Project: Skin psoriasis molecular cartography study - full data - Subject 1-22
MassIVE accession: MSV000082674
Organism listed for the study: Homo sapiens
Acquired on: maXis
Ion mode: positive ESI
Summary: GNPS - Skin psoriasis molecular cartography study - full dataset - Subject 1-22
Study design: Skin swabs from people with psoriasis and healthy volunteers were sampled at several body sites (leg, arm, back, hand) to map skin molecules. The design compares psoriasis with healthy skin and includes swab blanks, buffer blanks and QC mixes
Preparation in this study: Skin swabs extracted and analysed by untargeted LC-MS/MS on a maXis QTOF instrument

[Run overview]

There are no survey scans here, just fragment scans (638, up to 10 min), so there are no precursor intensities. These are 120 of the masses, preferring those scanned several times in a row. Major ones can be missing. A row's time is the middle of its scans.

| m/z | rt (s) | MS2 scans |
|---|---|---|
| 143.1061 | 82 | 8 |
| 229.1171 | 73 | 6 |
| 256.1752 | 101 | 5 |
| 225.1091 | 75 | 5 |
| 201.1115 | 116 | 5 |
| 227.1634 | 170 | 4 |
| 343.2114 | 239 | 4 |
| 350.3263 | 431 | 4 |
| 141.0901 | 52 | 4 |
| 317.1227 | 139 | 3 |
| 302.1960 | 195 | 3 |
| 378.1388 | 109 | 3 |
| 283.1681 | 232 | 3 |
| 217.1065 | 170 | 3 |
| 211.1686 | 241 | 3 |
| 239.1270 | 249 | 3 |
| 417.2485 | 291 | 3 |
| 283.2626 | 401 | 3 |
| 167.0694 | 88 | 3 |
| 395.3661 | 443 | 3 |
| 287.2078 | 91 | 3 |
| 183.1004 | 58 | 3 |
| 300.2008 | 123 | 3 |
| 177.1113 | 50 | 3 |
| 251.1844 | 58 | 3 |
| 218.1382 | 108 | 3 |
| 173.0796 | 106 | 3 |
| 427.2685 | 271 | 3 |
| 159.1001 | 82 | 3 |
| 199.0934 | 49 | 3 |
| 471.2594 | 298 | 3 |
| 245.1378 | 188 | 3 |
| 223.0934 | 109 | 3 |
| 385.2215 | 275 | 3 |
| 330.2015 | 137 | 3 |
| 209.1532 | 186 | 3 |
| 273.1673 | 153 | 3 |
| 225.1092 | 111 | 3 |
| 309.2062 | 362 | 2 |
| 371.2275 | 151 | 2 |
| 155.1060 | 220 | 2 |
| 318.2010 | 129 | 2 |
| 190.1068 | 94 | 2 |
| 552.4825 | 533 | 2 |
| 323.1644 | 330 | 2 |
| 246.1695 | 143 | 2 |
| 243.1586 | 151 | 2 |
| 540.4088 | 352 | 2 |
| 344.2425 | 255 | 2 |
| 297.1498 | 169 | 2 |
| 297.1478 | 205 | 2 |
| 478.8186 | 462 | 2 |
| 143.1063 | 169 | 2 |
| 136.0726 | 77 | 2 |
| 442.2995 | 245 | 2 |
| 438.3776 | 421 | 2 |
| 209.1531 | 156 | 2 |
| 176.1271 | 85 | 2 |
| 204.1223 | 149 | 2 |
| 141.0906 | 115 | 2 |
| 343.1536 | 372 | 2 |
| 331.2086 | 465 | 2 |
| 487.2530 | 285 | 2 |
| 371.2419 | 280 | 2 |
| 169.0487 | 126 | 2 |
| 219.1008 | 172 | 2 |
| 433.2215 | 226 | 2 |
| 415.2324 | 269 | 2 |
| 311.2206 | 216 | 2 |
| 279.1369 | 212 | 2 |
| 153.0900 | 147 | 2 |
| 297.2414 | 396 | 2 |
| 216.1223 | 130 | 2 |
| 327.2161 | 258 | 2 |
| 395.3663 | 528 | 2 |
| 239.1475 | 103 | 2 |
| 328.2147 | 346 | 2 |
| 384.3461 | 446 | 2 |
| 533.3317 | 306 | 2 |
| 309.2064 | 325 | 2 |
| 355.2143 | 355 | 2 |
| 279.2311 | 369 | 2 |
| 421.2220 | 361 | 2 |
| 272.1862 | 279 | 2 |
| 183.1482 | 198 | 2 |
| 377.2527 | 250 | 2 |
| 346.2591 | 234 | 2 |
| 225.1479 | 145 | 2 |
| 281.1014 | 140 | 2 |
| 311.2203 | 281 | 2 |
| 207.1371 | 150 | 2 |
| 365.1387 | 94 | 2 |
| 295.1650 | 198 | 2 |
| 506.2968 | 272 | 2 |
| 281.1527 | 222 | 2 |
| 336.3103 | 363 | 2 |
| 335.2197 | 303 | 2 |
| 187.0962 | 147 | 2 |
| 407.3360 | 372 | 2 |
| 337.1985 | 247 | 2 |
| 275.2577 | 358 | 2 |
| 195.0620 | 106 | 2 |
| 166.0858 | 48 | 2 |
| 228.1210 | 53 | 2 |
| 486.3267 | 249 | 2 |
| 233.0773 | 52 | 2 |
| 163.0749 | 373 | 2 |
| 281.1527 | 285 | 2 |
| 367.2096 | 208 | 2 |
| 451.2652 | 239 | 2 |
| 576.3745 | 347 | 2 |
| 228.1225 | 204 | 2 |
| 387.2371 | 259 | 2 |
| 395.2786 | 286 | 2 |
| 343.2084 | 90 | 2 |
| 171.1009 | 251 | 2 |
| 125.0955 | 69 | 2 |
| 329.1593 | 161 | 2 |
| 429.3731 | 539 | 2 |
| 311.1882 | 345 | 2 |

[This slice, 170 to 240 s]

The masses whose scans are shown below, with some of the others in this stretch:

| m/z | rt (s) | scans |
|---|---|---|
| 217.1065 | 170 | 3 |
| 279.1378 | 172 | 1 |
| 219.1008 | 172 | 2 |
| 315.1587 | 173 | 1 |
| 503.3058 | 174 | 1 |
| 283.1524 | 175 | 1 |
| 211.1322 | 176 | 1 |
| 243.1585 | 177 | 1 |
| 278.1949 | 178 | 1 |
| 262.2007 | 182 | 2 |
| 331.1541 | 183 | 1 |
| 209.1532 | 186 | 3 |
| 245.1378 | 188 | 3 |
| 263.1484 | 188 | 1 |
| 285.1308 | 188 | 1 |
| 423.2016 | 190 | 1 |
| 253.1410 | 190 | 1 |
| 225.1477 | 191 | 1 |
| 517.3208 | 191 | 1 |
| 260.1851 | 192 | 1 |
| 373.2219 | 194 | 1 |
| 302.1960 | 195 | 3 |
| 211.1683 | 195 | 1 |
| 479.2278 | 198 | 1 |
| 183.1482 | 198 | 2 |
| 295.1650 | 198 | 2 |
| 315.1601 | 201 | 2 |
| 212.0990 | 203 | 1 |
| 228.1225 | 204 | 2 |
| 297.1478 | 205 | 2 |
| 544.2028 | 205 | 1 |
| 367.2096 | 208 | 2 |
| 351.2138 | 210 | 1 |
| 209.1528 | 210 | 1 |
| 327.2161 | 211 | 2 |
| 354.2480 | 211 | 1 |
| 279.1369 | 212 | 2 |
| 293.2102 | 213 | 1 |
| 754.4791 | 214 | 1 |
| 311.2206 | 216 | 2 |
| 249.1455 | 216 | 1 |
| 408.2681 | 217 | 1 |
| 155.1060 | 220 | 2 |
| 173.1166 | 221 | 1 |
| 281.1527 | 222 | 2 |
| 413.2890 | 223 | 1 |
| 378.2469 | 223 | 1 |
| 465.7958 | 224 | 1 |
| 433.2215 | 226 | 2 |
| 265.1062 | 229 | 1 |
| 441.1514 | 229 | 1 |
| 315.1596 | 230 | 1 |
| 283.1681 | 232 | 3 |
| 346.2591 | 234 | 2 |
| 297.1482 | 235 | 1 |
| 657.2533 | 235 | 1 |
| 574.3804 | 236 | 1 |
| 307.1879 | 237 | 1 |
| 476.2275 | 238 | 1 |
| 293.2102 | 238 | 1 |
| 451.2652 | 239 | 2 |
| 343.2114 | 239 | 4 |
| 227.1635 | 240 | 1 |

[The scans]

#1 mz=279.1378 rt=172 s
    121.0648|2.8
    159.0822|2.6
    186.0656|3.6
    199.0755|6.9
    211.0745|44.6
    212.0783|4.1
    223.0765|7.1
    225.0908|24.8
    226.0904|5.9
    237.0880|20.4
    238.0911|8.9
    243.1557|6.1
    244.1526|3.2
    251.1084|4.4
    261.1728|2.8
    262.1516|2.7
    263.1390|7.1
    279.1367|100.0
Precursor loses C5H8 to 211.0745. Likely formula C19H18O2 ([M+H]+, ion C19H19O2+).
Chance of each structure: Oc1ccc2cc1Oc1ccc(cc1)CCC=CC=CC2 as [M+H]+, p=0.19; 2-(cyclopropylmethyl)-3-(4-methoxyphenyl)-1-benzofuran, COc1ccc(-c2c(CC3CC3)oc3ccccc23)cc1 as [M+H]+, p=0.05; Chiricanine B, CC1(C)Oc2cc(C=Cc3ccccc3)cc(O)c2CC1O as [M+H-H2O]+, p=0.04; not listed, p=0.72

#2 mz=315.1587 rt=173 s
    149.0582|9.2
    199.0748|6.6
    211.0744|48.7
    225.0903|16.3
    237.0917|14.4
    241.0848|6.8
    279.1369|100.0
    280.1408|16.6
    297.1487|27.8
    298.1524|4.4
Ion formula C19H23O4+; adduct and structure open.

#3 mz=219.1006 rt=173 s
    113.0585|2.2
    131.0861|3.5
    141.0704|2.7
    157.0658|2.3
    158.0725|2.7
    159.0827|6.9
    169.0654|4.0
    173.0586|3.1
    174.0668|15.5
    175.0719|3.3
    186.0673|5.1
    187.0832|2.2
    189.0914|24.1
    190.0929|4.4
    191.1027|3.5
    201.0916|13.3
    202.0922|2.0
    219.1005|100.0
Precursor loses C2H6O to 173.0586. Likely formula C13H14O3 ([M+H]+, ion C13H15O3+).

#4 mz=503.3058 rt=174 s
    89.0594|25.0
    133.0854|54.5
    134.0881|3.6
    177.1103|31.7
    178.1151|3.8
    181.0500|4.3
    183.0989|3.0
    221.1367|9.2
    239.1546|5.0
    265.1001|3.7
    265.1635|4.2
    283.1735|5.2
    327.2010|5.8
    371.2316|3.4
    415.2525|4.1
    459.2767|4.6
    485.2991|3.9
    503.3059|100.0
[M+H]+ of C22H46O12: undecaethylene glycol, OCCOCCOCCOCCOCCOCCOCCOCCOCCOCCOCCO. Likely class: Organooxygen compounds.
Chance of each structure for C22H46O12 [M+H]+: undecaethylene glycol, OCCOCCOCCOCCOCCOCCOCCOCCOCCOCCOCCO, p=0.91; not listed, p=0.09

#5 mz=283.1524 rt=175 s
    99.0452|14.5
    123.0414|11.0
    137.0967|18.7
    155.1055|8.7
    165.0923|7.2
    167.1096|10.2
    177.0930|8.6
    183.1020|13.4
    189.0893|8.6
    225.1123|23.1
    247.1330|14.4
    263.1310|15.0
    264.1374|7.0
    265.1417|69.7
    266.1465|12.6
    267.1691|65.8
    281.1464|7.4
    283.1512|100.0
Precursor loses H2O to 265.1417. Ion formula C15H23O5+; adduct and structure open. A better scan would help confirm this.

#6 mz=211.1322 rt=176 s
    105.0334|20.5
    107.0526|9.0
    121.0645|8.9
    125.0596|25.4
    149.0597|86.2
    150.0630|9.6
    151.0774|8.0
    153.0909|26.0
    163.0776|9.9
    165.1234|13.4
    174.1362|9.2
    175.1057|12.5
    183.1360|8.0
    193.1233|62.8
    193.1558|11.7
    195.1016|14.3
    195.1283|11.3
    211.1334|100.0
Likely formula C12H18O3 ([M+H]+, ion C12H19O3+).

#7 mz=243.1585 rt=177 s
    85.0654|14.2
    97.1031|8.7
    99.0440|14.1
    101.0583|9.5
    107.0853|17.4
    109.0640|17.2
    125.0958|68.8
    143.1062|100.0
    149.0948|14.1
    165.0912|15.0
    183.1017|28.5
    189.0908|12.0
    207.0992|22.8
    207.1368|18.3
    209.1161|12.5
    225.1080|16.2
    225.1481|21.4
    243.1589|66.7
Precursor loses H2O to 225.1481, 2 H2O to 207.1368. Likely formula C13H22O4 ([M+H]+, ion C13H23O4+).

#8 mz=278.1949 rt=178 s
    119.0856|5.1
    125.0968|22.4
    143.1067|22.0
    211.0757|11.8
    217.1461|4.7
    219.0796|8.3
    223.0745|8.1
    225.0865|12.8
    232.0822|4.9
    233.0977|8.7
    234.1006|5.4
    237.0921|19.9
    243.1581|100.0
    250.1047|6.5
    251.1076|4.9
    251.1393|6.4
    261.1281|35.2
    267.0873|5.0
Precursor loses H2O + NH3 to 243.1581. Best ion formula, uncertain: C13H28NO5+. A better scan would help confirm this.

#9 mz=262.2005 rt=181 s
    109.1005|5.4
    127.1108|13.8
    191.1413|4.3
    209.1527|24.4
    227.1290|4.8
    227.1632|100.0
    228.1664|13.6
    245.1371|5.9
Likely formula C13H24O4 ([M+NH4]+, ion C13H28NO4+).

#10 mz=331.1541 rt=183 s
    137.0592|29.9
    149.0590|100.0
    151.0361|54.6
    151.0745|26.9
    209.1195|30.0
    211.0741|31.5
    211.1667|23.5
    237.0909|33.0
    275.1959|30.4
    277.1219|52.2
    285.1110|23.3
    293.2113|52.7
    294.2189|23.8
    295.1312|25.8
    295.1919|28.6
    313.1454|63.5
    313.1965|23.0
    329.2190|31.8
Precursor loses 2 H2O to 295.1312, C2H6O to 285.1110, 3 H2O to 277.1219. Likely formula C19H22O5 ([M+H]+, ion C19H23O5+).

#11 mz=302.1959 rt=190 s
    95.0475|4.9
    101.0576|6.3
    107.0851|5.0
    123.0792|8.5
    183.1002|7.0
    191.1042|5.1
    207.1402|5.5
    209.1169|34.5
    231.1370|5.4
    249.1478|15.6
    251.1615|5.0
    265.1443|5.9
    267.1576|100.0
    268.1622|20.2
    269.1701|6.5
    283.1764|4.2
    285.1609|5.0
Likely formula C15H24O5 ([M+NH4]+, ion C15H28NO5+).

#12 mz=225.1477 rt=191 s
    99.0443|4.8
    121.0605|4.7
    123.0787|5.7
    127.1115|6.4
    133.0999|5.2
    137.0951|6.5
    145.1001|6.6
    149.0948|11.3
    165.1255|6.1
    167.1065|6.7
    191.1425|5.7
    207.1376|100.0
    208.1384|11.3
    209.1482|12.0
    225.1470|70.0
Ion formula C13H21O3+; adduct and structure open.

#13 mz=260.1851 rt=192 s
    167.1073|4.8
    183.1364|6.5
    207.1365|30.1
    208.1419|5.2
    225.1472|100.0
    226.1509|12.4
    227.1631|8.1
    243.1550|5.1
Ion formula C13H26NO4+; adduct and structure open.

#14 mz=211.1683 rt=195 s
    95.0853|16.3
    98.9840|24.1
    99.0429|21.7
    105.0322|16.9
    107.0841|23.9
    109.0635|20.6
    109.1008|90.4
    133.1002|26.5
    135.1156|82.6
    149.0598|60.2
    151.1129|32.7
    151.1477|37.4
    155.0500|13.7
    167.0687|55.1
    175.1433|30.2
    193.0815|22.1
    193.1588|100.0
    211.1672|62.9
Ion formula C13H23O2+; adduct and structure open. May be an in-source fragment.

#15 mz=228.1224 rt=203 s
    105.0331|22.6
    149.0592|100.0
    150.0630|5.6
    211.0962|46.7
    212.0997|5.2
Ion formula C11H18NO4+; adduct and structure open. Likely class: Benzene and substituted derivatives.

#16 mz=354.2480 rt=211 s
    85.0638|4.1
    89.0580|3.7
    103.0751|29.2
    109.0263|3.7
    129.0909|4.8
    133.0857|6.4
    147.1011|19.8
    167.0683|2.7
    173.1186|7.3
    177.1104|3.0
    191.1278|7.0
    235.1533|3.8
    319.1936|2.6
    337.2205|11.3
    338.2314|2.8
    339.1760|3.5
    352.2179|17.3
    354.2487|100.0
Ion formula C16H36NO7+; adduct and structure open. Likely class: Organooxygen compounds.

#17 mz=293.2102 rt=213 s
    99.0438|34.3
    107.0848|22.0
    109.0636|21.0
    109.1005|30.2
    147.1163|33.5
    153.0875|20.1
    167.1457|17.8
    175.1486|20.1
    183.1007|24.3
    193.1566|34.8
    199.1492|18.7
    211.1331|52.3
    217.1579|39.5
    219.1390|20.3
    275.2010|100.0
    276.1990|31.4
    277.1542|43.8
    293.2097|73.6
Ion formula C18H29O3+; adduct and structure open.

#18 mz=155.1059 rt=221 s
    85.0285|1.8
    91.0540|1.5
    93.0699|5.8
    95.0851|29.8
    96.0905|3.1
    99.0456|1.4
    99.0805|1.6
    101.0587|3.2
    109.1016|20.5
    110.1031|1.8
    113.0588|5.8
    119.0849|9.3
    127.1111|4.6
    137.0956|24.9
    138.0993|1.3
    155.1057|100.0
Ion formula C9H15O2+; adduct and structure open.

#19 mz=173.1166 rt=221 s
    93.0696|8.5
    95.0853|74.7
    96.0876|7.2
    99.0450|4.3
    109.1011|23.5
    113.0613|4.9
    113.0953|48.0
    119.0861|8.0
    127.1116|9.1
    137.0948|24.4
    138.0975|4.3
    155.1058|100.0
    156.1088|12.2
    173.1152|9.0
Likely formula C9H16O3 ([M+H]+, ion C9H17O3+).

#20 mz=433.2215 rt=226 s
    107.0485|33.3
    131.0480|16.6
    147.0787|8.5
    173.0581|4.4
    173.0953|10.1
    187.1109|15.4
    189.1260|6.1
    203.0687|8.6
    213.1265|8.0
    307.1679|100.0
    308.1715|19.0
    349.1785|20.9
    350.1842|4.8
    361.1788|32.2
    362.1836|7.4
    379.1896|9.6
Likely formula C24H32O7 ([M+H]+, ion C24H33O7+).

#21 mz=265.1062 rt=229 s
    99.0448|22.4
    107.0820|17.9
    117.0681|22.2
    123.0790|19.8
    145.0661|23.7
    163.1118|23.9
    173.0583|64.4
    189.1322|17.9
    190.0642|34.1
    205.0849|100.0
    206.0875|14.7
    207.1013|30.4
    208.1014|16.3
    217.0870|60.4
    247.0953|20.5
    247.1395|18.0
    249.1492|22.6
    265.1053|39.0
Ion formula C14H17O5+; adduct and structure open.

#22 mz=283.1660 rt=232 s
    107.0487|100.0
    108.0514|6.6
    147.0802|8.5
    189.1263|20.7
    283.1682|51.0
Ranked ion formulas (unconfirmed): C14H23N2O4+, score 0.49; C12H28O5P+, score 0.46. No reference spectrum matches.

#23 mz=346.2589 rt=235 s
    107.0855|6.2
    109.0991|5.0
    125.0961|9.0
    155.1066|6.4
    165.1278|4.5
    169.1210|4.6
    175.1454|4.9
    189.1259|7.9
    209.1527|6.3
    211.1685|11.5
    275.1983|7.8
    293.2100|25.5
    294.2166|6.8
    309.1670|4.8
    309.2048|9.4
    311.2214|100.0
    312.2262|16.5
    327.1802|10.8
Likely formula C18H32O5 ([M+NH4]+, ion C18H36NO5+).

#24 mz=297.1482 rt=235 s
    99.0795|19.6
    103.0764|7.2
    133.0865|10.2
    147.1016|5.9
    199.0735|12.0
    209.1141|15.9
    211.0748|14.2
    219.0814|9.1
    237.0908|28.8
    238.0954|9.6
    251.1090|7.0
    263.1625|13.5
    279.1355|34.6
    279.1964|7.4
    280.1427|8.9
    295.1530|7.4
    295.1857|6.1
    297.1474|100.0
Precursor loses H2O to 279.1355. Likely formula C19H20O3 ([M+H]+, ion C19H21O3+).

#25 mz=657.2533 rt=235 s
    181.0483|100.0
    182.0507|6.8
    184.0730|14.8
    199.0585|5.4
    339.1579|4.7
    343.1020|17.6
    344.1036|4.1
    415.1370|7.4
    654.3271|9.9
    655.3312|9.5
Best ion formula, uncertain: C34H41O13+. A better scan would help confirm this.

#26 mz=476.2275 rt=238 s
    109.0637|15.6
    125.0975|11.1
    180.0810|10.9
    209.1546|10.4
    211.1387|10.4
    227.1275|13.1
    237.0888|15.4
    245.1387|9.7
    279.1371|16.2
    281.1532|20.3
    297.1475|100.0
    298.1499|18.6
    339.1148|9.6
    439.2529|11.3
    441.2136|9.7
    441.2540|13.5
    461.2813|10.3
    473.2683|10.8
Best ion formula, uncertain: C25H34NO8+.

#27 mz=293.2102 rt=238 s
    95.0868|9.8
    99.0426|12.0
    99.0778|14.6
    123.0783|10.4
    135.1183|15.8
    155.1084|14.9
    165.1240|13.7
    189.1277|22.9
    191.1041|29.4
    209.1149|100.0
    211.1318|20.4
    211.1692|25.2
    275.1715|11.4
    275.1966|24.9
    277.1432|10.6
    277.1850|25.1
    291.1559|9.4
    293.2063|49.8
Comes out with scan 23, and together they fit one molecule, C18H32O5, as [M+NH4]+ there and [M+H-2H2O]+ here. So this ion is probably C18H29O3+.

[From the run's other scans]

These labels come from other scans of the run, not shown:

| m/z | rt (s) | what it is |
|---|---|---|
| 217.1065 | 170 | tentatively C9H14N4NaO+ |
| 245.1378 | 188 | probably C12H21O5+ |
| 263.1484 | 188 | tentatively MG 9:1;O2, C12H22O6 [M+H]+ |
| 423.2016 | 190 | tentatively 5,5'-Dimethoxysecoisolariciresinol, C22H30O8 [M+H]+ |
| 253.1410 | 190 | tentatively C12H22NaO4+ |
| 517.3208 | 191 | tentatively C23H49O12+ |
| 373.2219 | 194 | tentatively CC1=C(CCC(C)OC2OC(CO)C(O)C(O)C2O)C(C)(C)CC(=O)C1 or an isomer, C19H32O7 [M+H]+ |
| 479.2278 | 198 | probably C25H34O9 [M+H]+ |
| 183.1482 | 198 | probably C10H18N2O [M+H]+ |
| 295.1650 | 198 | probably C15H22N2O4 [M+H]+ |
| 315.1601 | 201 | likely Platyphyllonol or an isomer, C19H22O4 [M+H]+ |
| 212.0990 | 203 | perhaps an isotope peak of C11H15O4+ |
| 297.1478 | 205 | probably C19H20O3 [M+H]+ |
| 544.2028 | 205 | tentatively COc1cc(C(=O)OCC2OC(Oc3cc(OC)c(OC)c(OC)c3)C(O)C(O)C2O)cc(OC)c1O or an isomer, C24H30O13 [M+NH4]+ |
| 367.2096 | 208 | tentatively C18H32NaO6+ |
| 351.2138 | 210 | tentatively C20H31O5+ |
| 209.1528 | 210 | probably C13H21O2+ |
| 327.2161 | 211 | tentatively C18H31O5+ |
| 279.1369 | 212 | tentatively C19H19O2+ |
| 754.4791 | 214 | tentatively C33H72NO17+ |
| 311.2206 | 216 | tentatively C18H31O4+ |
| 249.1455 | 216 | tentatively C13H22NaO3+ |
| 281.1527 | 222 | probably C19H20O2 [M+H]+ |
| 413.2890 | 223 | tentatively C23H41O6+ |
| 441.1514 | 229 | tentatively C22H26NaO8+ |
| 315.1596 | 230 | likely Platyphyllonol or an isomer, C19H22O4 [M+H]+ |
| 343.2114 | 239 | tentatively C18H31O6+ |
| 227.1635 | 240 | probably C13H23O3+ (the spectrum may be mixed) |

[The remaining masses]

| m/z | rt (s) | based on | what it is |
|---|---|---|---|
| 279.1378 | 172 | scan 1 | probably C19H18O2 [M+H]+ |
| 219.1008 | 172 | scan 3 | probably C13H14O3 [M+H]+ |
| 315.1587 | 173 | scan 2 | C19H23O4+ |
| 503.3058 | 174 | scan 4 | undecaethylene glycol, C22H46O12 [M+H]+, usually a lab contaminant |
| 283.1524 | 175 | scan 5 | probably C15H23O5+ |
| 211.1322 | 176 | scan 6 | probably C12H18O3 [M+H]+ |
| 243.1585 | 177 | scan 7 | probably C13H22O4 [M+H]+ |
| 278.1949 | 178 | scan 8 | tentatively C13H28NO5+ |
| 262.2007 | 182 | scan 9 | probably C13H24O4 [M+NH4]+ |
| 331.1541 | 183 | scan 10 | probably C19H22O5 [M+H]+ |
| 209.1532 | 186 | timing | probably [M+H-2H2O]+ of the molecule that gives 262.2007 (C13H24O4) |
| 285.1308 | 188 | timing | probably [M+Na]+ of the molecule that gives 263.1484 (tentatively MG 9:1;O2) |
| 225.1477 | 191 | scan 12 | C13H21O3+ |
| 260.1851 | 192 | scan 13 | C13H26NO4+ |
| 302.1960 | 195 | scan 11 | probably C15H24O5 [M+NH4]+ |
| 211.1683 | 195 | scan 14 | C13H23O2+ |
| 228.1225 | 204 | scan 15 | C11H18NO4+ |
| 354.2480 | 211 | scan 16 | C16H36NO7+ |
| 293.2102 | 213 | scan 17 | C18H29O3+ |
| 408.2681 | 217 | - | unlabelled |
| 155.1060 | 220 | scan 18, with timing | probably [M+H-H2O]+ of the molecule that gives 173.1166 (C9H16O3) |
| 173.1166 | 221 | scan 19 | probably C9H16O3 [M+H]+ |
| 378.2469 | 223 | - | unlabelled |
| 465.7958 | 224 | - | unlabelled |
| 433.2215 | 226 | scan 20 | probably C24H32O7 [M+H]+ |
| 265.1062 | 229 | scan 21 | C14H17O5+ |
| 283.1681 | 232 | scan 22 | unlabelled |
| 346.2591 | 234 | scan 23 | probably C18H32O5 [M+NH4]+ |
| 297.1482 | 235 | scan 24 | probably C19H20O3 [M+H]+ |
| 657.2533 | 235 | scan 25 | tentatively C34H41O13+ |
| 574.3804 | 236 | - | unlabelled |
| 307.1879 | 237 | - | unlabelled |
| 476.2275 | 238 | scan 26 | tentatively C25H34NO8+ |
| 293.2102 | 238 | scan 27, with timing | probably [M+H-2H2O]+ of the molecule that gives 346.2591 (C18H32O5) |
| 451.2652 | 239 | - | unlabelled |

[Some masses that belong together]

- At 182 s, 2 masses probably come from one molecule, C13H24O4: 262.2007 [M+NH4]+ and 209.1532 [M+H-2H2O]+.
- At 188 s, 2 masses probably come from one molecule, tentatively MG 9:1;O2 (C12H22O6): 263.1484 [M+H]+ and 285.1308 [M+Na]+.
- At 221 s, 2 masses probably come from one molecule, C9H16O3: 173.1166 [M+H]+ and 155.1060 [M+H-H2O]+.
- At 234 s, 2 masses probably come from one molecule, C18H32O5: 346.2591 [M+NH4]+ and 293.2102 [M+H-2H2O]+.